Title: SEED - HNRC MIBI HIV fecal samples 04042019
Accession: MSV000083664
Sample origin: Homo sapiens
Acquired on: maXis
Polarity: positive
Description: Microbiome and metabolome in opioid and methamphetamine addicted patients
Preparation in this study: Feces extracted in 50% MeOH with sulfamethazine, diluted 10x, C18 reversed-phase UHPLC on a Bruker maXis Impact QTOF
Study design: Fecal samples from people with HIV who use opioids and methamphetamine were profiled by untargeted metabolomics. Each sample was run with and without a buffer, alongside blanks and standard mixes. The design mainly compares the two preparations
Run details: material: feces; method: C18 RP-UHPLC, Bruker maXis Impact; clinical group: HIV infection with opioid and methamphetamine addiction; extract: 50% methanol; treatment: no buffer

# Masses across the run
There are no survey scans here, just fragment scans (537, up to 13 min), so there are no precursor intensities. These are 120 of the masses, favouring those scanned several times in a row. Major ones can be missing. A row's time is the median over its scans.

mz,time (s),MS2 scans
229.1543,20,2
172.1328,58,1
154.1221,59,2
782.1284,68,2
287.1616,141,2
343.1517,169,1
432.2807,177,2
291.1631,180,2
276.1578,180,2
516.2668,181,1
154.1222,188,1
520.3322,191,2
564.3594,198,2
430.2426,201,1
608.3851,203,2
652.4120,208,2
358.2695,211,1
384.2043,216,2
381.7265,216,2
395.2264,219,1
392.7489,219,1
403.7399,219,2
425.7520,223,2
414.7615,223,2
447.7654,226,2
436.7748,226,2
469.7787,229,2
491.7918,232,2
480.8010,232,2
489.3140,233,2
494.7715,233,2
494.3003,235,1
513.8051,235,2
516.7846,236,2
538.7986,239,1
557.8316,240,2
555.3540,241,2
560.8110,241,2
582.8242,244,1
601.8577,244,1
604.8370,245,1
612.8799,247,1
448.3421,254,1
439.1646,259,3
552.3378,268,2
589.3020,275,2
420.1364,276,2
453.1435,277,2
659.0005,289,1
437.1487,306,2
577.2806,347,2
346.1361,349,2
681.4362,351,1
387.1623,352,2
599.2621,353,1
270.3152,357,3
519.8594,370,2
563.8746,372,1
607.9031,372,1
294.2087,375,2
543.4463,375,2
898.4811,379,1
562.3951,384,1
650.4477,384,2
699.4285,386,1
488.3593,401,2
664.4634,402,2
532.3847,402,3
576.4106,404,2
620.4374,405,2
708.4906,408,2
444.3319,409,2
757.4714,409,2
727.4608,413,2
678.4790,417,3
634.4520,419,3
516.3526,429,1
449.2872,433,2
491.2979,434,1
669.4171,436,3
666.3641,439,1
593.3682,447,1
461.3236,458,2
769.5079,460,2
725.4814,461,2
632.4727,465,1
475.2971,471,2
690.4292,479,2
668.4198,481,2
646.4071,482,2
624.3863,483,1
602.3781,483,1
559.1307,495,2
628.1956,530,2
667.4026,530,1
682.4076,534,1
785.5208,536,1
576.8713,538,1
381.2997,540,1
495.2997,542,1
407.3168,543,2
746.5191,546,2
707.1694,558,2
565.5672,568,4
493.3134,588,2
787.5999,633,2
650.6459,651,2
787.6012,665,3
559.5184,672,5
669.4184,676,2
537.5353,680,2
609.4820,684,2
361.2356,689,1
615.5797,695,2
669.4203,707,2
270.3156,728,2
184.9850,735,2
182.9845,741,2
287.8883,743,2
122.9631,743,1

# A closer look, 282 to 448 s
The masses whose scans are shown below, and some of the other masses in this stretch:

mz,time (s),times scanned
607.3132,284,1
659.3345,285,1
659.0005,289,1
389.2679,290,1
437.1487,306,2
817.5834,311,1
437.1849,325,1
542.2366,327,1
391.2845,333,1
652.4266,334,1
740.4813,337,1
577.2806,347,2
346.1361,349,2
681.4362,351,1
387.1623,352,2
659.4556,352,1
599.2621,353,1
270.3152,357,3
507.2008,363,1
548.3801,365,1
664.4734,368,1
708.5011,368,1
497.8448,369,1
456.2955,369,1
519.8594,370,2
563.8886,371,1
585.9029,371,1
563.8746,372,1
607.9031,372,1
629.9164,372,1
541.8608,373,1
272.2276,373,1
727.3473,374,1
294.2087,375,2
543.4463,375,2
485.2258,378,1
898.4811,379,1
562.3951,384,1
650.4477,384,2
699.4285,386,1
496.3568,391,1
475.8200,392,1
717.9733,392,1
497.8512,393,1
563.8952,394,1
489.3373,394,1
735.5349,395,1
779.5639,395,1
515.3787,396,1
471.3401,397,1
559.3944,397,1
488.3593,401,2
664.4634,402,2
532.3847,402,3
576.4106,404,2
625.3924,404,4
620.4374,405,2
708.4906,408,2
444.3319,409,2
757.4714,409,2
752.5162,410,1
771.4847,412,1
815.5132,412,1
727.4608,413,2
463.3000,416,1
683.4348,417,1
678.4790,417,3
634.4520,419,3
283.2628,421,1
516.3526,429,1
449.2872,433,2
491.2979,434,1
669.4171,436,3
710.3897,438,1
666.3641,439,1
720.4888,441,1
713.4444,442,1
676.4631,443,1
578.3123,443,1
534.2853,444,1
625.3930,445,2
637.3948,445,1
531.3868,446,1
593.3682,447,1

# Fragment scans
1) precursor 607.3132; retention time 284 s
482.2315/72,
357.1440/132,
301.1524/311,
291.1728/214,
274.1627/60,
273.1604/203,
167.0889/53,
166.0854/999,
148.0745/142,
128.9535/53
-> C33H43N4O7+; most likely C33H42N4O7 as [M+H]+. No structure assigned. Class: Tetrapyrroles and derivatives.
Fragment ions:
  m/z 148.0745 C9H10NO+
  m/z 166.0854 C9H12NO2+
  m/z 273.1604 C16H21N2O2+
  m/z 291.1728 C21H23O+
  m/z 301.1524 C17H21N2O3+
  m/z 357.1440 C19H21N2O5+
  m/z 482.2315 C31H32NO4+

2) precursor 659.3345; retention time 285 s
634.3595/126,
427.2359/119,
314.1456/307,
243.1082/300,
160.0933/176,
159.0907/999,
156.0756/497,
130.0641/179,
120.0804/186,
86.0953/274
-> Fragments with one fitting formula: 159.0907 C10H11N2+, 156.0756 C6H10N3O2+, 130.0641 C9H8N+, 120.0804 C8H10N+, 86.0953 C5H12N+. Commonly read as 159.0907 (tryptophan immonium), 130.0641 (indole methylene), 120.0804 (phenylalanine immonium), though other structures fit.

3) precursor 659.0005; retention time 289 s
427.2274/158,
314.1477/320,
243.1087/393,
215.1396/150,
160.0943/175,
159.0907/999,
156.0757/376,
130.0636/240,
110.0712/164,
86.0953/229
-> Fragments with one fitting formula: 159.0907 C10H11N2+, 86.0953 C5H12N+. Commonly read as 159.0907 (tryptophan immonium), 86.0953 (leucine or isoleucine immonium), though other structures fit.

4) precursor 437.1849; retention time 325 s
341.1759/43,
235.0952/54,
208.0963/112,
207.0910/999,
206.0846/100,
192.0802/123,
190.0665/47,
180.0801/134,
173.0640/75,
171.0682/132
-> [M+H]+ of C23H25ClN6O; best candidate, uncertain: CCCCc1nc(Cl)c(COC)n1Cc1ccc(-c2ccccc2-c2nn[nH]n2)cc1. Class: Azoles.
Fragment ions:
  m/z 171.0682 C8H12ClN2+
  m/z 180.0801 C13H10N+
  m/z 192.0802 C14H10N+
  m/z 206.0846 C13H15Cl+•
  m/z 207.0910 C14H11N2+
  m/z 235.0952 C14H11N4+
Ranked candidates for C23H25ClN6O [M+H]+:
  CCCCc1nc(Cl)c(COC)n1Cc1ccc(-c2ccccc2-c2nn[nH]n2)cc1, p=0.60
  something else, p=0.40

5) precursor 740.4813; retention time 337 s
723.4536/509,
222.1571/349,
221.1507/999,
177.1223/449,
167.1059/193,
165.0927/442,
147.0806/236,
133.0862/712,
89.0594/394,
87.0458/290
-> Precursor loses NH3 to 723.4536. Fragments with one fitting formula: 133.0862 C6H13O3+, 89.0594 C4H9O2+. Commonly read as 133.0862 (polyethylene glycol unit), 89.0594 (polyethylene glycol unit), though other structures fit.

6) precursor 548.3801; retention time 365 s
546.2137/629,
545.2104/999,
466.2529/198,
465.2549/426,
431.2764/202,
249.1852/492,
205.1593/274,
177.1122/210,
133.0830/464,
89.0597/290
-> Composition C28H54NO9+; not identified further. This scan alone may not settle the call. Some main peaks are unassigned, so the spectrum may be mixed.

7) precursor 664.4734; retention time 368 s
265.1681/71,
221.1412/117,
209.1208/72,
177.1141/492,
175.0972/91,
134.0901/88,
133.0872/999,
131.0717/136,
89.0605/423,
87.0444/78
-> Fragments with one fitting formula: 89.0605 C4H9O2+, 87.0444 C4H7O2+. Commonly read as 89.0605 (polyethylene glycol unit), though other structures fit.

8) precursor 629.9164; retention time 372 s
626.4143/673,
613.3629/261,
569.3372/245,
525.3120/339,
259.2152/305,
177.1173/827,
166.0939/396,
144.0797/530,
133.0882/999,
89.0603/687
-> Fragments with one fitting formula: 144.0797 C10H10N+, 89.0603 C4H9O2+. Commonly read as 89.0603 (polyethylene glycol unit), though other structures fit.

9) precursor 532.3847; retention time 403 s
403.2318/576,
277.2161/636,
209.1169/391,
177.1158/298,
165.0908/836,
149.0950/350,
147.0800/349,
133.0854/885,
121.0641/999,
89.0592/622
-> Likely CC(C)(C)CC(C)(C)c1ccc(OCCOCCOCCOCCOCCOCCOCCO)cc1 (C28H50O8, [M+NH4]+). Class: Benzene and substituted derivatives.
Fragment ions:
  m/z 121.0641 C8H9O+
  m/z 147.0800 C10H11O+
  m/z 149.0950 C10H13O+
  m/z 165.0908 C10H13O2+
  m/z 209.1169 C12H17O3+
  m/z 277.2161 C18H29O2+ (piece *CCOCCOc1ccc(C(C)(C)CC(C)(C)C)cc1)
  m/z 403.2318 C20H35O8+ (piece *c1ccc(OCCOCCOCCOCCOCCOCCOCCO)cc1)
Ranked candidates for C28H50O8 [M+NH4]+:
  CC(C)(C)CC(C)(C)c1ccc(OCCOCCOCCOCCOCCOCCOCCO)cc1, p=0.75
  something else, p=0.25

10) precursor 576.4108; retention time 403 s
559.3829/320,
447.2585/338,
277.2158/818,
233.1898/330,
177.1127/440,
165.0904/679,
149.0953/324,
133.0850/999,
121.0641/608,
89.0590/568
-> [M+NH4]+ of C30H54O9; best candidate, uncertain: Anapoe-X-114, CC(C)(C)CC(C)(C)c1ccc(OCCOCCOCCOCCOCCOCCOCCOCCO)cc1.
Fragment ions:
  m/z 89.0590 C4H9O2+
  m/z 121.0641 C8H9O+
  m/z 133.0850 C6H13O3+
  m/z 149.0953 C10H13O+
  m/z 165.0904 C10H13O2+
  m/z 233.1898 C16H25O+
  m/z 277.2158 C18H29O2+
  m/z 447.2585 C22H39O9+
  m/z 559.3829 C30H55O9+ (loss of NH3)
Ranked candidates for C30H54O9 [M+NH4]+:
  Anapoe-X-114, CC(C)(C)CC(C)(C)c1ccc(OCCOCCOCCOCCOCCOCCOCCOCCO)cc1, p=0.58
  something else, p=0.42

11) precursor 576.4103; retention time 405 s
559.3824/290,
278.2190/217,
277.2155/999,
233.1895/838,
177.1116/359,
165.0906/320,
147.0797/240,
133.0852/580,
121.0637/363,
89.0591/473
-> [M+NH4]+ of C30H54O9; best candidate, uncertain: Anapoe-X-114, CC(C)(C)CC(C)(C)c1ccc(OCCOCCOCCOCCOCCOCCOCCOCCO)cc1.
Fragment ions:
  m/z 89.0591 C4H9O2+
  m/z 121.0637 C8H9O+
  m/z 133.0852 C6H13O3+
  m/z 147.0797 C10H11O+
  m/z 165.0906 C10H13O2+
  m/z 177.1116 C8H17O4+
  m/z 233.1895 C16H25O+
  m/z 277.2155 C18H29O2+
  m/z 559.3824 C30H55O9+ (loss of NH3)
Ranked candidates for C30H54O9 [M+NH4]+:
  Anapoe-X-114, CC(C)(C)CC(C)(C)c1ccc(OCCOCCOCCOCCOCCOCCOCCOCCO)cc1, p=0.51
  CCCCCCCCc1ccc(OCCOCCOCCOCCOCCOCCOCCOCCO)cc1, p=0.11
  something else, p=0.38

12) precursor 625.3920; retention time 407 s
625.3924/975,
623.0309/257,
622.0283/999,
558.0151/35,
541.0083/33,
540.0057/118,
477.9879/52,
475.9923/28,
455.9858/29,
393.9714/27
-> Composition C32H58NaO10+; not identified further. This ion alone may not settle the call. Some main peaks are unassigned, so the spectrum may be mixed.

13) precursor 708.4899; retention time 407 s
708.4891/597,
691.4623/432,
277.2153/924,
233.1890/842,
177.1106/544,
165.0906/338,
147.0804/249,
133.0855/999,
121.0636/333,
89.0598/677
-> C36H70NO12+; most likely C36H66O12 as [M+NH4]+. No structure assigned.
Fragment ions:
  m/z 89.0598 C4H9O2+
  m/z 121.0636 C8H9O+
  m/z 133.0855 C6H13O3+
  m/z 147.0804 C10H11O+
  m/z 165.0906 C10H13O2+
  m/z 177.1106 C8H17O4+
  m/z 233.1890 C16H25O+
  m/z 277.2153 C18H29O2+
  m/z 691.4623 C36H67O12+ (loss of NH3)
  m/z 708.4891 precursor
Ranked candidates for C36H66O12 [M+NH4]+:
  Octoxynol-11, CC(C)(C)CC(C)(C)c1ccc(OCCOCCOCCOCCOCCOCCOCCOCCOCCOCCOCCO)cc1, p=0.44
  CCCCCCCCc1ccc(OCCOCCOCCOCCOCCOCCOCCOCCOCCOCCOCCO)cc1, p=0.20
  something else, p=0.36

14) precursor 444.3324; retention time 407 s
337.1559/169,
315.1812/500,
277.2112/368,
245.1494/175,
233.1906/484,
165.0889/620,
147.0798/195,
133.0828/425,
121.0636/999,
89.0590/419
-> [M+NH4]+ of C24H42O6; best candidate, uncertain: CC(C)(C)CC(C)(C)c1ccc(OCCOCCOCCOCCOCCO)cc1. Class: Benzene and substituted derivatives.
Fragment ions:
  m/z 121.0636 C8H9O+
  m/z 147.0798 C10H11O+
  m/z 233.1906 C16H25O+
  m/z 315.1812 C16H27O6+
Ranked candidates for C24H42O6 [M+NH4]+:
  CC(C)(C)CC(C)(C)c1ccc(OCCOCCOCCOCCOCCO)cc1, p=0.67
  CCCCCC(C)(C)c1ccc(OCCOCCOCCOCCOCCO)cc1, p=0.04
  something else, p=0.29

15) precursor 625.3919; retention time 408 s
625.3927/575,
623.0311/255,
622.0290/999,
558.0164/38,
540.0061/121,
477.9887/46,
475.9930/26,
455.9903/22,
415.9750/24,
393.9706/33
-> Composition C32H58NaO10+; not identified further. This ion alone may not settle the call. Some main peaks are unassigned, so the spectrum may be mixed.

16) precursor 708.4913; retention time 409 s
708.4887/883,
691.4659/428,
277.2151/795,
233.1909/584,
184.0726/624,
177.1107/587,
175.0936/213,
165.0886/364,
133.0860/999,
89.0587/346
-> Precursor loses NH3 to 691.4659. Fragments with one fitting formula: 133.0860 C6H13O3+, 89.0587 C4H9O2+. Commonly read as 133.0860 (polyethylene glycol unit), 89.0587 (polyethylene glycol unit), though other structures fit.

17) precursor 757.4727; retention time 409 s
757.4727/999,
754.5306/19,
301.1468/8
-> Composition C38H70NaO13+; not identified further. This ion alone may not settle the call.

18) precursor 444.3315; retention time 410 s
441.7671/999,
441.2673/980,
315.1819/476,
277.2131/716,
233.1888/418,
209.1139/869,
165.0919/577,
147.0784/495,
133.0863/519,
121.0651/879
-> Tentative composition C24H46NO6+. Some main peaks are unassigned, so the spectrum may be mixed.

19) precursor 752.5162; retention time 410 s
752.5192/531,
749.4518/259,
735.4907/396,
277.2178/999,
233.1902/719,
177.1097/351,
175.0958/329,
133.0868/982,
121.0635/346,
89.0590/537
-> Precursor loses NH3 to 735.4907. Fragments with one fitting formula: 89.0590 C4H9O2+. Commonly read as 89.0590 (polyethylene glycol unit), though other structures fit.

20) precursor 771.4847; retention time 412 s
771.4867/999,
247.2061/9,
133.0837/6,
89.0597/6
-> C39H72NaO13+; most likely C39H72O13 as [M+Na]+. No structure assigned. This ion alone may not settle the call.
Fragment ions:
  m/z 89.0597 C4H9O2+
  m/z 247.2061 C17H27O+
  m/z 771.4867 precursor

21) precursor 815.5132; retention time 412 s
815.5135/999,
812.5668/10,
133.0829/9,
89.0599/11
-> Composition C41H76NaO14+; not identified further. This ion alone may not settle the call.

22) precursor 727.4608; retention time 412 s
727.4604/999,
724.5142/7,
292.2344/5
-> Tentative composition C37H68NaO12+. This ion alone may not settle the call.

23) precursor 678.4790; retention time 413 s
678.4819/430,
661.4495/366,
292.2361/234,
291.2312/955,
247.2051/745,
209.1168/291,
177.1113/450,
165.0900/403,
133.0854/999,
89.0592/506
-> [M+NH4]+ of C35H64O11; a weak lead is CCCCCCCCCc1ccc(OCCOCCOCCOCCOCCOCCOCCOCCOCCOCCO)cc1 or something close to it.
Fragment ions:
  m/z 89.0592 C4H9O2+
  m/z 133.0854 C6H13O3+
  m/z 165.0900 C10H13O2+
  m/z 177.1113 C8H17O4+
  m/z 209.1168 C12H17O3+
  m/z 247.2051 C17H27O+
  m/z 291.2312 C19H31O2+
  m/z 661.4495 C35H65O11+ (loss of NH3)
  m/z 678.4819 precursor
Ranked candidates for C35H64O11 [M+NH4]+:
  CCCCCCCCCc1ccc(OCCOCCOCCOCCOCCOCCOCCOCCOCCOCCO)cc1, p=0.27
  CCCCCCC(C)(C)c1ccc(OCCOCCOCCOCCOCCOCCOCCOCCOCCOCCO)cc1, p=0.16
  CC(C)CC(C)CC(C)c1ccc(OCCOCCOCCOCCOCCOCCOCCOCCOCCOCCO)cc1, p=0.04
  something else, p=0.53

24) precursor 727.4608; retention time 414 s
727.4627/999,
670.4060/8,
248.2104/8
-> [M+Na]+ of C37H68O12; best candidate, uncertain: CCCCCCCCCc1ccc(OCCOCCOCCOCCOCCOCCOCCOCCOCCOCCOCCO)cc1. This ion alone may not settle the call.

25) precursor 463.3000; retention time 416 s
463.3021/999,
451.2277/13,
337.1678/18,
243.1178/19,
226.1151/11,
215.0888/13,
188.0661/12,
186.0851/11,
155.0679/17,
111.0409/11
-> Tentative composition C25H44NaO6+. This scan alone may not settle the call.
Fragment ions:
  m/z 111.0409 C4H8NaO2+
  m/z 155.0679 C6H12NaO3+
  m/z 215.0888 C8H16NaO5+
  m/z 243.1178 C10H20NaO5+
  m/z 463.3021 precursor

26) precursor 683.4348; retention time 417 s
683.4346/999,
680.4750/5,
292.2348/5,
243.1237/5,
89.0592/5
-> Comes out with scan 23, and together they fit one molecule, C35H64O11, as [M+NH4]+ there and [M+Na]+ here. That would make the ion C35H64NaO11+.

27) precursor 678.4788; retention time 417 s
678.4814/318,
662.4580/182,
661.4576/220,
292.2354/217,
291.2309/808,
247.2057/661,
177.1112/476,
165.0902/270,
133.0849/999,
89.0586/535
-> [M+NH4]+ of C35H64O11; a weak lead is CCCCCCCCCc1ccc(OCCOCCOCCOCCOCCOCCOCCOCCOCCOCCO)cc1 or something close to it.
Fragment ions:
  m/z 89.0586 C4H9O2+
  m/z 133.0849 C6H13O3+
  m/z 165.0902 C10H13O2+
  m/z 177.1112 C8H17O4+
  m/z 247.2057 C17H27O+
  m/z 291.2309 C19H31O2+
  m/z 678.4814 precursor
Ranked candidates for C35H64O11 [M+NH4]+:
  CCCCCCCCCc1ccc(OCCOCCOCCOCCOCCOCCOCCOCCOCCOCCO)cc1, p=0.27
  CCCCCCC(C)(C)c1ccc(OCCOCCOCCOCCOCCOCCOCCOCCOCCOCCO)cc1, p=0.16
  CC(C)CC(C)CC(C)c1ccc(OCCOCCOCCOCCOCCOCCOCCOCCOCCOCCO)cc1, p=0.04
  something else, p=0.53

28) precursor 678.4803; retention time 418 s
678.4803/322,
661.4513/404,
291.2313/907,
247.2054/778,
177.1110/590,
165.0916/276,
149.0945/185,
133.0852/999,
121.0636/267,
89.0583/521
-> [M+NH4]+ of C35H64O11; a weak lead is CCCCCCCCCc1ccc(OCCOCCOCCOCCOCCOCCOCCOCCOCCOCCO)cc1 or something close to it.
Fragment ions:
  m/z 89.0583 C4H9O2+
  m/z 121.0636 C8H9O+
  m/z 133.0852 C6H13O3+
  m/z 149.0945 C10H13O+
  m/z 177.1110 C8H17O4+
  m/z 247.2054 C17H27O+
  m/z 291.2313 C19H31O2+
  m/z 661.4513 C35H65O11+ (loss of NH3)
  m/z 678.4803 precursor
Ranked candidates for C35H64O11 [M+NH4]+:
  CCCCCCCCCc1ccc(OCCOCCOCCOCCOCCOCCOCCOCCOCCOCCO)cc1, p=0.27
  CCCCCCC(C)(C)c1ccc(OCCOCCOCCOCCOCCOCCOCCOCCOCCOCCO)cc1, p=0.16
  CC(C)CC(C)CC(C)c1ccc(OCCOCCOCCOCCOCCOCCOCCOCCOCCOCCO)cc1, p=0.04
  something else, p=0.53

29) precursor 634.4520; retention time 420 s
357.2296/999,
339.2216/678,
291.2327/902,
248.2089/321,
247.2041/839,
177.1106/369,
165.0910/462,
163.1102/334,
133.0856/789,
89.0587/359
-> Composition C33H64NO10+; not identified further. Class: Phenol ethers.
Fragment ions:
  m/z 89.0587 C4H9O2+
  m/z 133.0856 C6H13O3+
  m/z 163.1102 C11H15O+
  m/z 165.0910 C10H13O2+
  m/z 177.1106 C8H17O4+
  m/z 247.2041 C17H27O+
  m/z 291.2327 C19H31O2+

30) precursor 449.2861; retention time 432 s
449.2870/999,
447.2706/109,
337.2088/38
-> Tentative composition C24H42NaO6+. This ion alone may not settle the call.

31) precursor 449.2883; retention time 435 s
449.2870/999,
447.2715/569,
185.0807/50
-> Tentative composition C24H42NaO6+. This ion alone may not settle the call.

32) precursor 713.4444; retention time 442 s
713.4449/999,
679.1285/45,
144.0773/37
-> Tentative composition C36H66NaO12+. This ion alone may not settle the call.

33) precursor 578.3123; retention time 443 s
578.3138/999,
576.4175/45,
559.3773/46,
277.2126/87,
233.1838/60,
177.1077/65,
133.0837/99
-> Tentative composition C29H49NNaO7S+. This ion alone may not settle the call.

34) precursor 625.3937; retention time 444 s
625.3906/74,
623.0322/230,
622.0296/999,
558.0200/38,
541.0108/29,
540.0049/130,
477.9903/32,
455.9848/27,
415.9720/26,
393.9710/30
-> Tentative composition C32H58NaO10+. This ion alone may not settle the call. Some main peaks are unassigned, so the spectrum may be mixed.

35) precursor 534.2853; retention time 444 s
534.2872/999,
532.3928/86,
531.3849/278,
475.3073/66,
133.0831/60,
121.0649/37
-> Tentative composition C27H45NNaO6S+. This scan alone may not settle the call.

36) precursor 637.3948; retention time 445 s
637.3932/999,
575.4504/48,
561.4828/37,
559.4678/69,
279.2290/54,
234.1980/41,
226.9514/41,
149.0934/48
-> Tentative composition C33H58NaO10+. This ion alone may not settle the call.

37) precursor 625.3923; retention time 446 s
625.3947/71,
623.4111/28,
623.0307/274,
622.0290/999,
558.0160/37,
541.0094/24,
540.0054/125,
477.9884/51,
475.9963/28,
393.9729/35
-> Tentative composition C32H58NaO10+. This ion alone may not settle the call. Some main peaks are unassigned, so the spectrum may be mixed.

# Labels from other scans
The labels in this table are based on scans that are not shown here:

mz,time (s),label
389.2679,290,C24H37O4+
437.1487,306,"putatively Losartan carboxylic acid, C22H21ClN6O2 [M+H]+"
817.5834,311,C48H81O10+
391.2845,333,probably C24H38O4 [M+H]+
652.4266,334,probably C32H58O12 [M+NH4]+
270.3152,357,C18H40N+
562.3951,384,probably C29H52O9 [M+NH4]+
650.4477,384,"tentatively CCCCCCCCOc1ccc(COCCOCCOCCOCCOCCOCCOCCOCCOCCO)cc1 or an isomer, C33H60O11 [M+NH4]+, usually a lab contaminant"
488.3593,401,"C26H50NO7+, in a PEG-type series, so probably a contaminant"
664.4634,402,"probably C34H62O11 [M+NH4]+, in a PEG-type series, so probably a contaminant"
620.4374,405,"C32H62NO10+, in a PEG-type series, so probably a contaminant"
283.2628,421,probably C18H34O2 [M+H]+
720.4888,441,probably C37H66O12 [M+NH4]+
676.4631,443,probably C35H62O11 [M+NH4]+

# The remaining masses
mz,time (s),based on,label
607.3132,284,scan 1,probably C33H42N4O7 [M+H]+
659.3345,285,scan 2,not assigned
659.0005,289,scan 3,not assigned
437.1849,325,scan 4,"tentatively CCCCc1nc(Cl)c(COC)n1Cc1ccc(-c2ccccc2-c2nn[nH]n2)cc1, C23H25ClN6O [M+H]+"
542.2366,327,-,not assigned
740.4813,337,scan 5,not assigned
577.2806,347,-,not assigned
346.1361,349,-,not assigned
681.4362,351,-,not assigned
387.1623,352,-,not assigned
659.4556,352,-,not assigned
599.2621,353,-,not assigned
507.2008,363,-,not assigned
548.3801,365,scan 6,probably C28H54NO9+ (the spectrum may be mixed)
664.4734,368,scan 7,not assigned
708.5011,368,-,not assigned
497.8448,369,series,"probably an ethoxylated polymer, one of a series with steps of C2H4O"
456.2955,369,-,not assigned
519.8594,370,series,"probably an ethoxylated polymer, one of a series with steps of C2H4O"
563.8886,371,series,"probably an ethoxylated polymer, one of a series with steps of C2H4O"
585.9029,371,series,"probably an ethoxylated polymer, one of a series with steps of C2H4O"
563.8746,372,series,"probably an ethoxylated polymer, one of a series with steps of C2H4O"
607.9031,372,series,"probably an ethoxylated polymer, one of a series with steps of C2H4O"
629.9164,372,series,"probably an ethoxylated polymer, one of a series with steps of C2H4O"
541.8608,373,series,"probably an ethoxylated polymer, one of a series with steps of C2H4O"
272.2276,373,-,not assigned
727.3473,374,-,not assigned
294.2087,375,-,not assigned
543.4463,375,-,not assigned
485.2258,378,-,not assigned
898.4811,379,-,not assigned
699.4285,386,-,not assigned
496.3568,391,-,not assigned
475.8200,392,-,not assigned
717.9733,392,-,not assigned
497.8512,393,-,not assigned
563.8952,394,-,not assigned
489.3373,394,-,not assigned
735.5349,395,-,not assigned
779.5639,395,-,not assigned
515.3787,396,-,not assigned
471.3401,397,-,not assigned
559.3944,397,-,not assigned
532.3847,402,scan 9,"likely CC(C)(C)CC(C)(C)c1ccc(OCCOCCOCCOCCOCCOCCOCCO)cc1, C28H50O8 [M+NH4]+, usually a lab contaminant"
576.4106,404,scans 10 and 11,"tentatively Anapoe-X-114, C30H54O9 [M+NH4]+, usually a lab contaminant"
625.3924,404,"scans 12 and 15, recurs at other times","probably C32H58NaO10+ (the spectrum may be mixed) (perhaps background, or a peak's tail)"
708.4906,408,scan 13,"probably C36H66O12 [M+NH4]+, in a PEG-type series, so probably a contaminant"
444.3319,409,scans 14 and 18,"tentatively CC(C)(C)CC(C)(C)c1ccc(OCCOCCOCCOCCOCCO)cc1, C24H42O6 [M+NH4]+, usually a lab contaminant"
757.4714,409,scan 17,probably C38H70NaO13+
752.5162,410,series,"probably an ethoxylated polymer, one of a series with steps of C2H4O"
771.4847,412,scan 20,probably C39H72O13 [M+Na]+
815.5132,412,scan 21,probably C41H76NaO14+
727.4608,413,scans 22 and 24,"tentatively CCCCCCCCCc1ccc(OCCOCCOCCOCCOCCOCCOCCOCCOCCOCCOCCO)cc1, C37H68O12 [M+Na]+, usually a lab contaminant"
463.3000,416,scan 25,tentatively C25H44NaO6+
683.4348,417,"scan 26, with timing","probably [M+Na]+ of the molecule that gives 678.4790 (C35H64O11), usually a lab contaminant"
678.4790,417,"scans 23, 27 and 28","tentatively CCCCCCCCCc1ccc(OCCOCCOCCOCCOCCOCCOCCOCCOCCOCCO)cc1 or an isomer, C35H64O11 [M+NH4]+, usually a lab contaminant"
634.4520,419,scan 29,C33H64NO10+
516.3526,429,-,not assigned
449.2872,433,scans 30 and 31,tentatively C24H42NaO6+
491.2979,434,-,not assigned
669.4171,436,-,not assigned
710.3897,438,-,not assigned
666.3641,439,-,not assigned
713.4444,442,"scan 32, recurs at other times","tentatively C36H66NaO12+ (perhaps background, or a peak's tail)"
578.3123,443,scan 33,tentatively C29H49NNaO7S+
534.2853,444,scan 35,tentatively C27H45NNaO6S+
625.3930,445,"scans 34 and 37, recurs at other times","tentatively C32H58NaO10+ (the spectrum may be mixed) (perhaps background, or a peak's tail)"
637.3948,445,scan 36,tentatively C33H58NaO10+
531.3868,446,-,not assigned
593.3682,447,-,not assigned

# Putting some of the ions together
- At 417 s, 2 masses probably come from one molecule, tentatively CCCCCCCCCc1ccc(OCCOCCOCCOCCOCCOCCOCCOCCOCCOCCO)cc1 or an isomer (C35H64O11), usually a lab contaminant: 678.4790 [M+NH4]+ and 683.4348 [M+Na]+.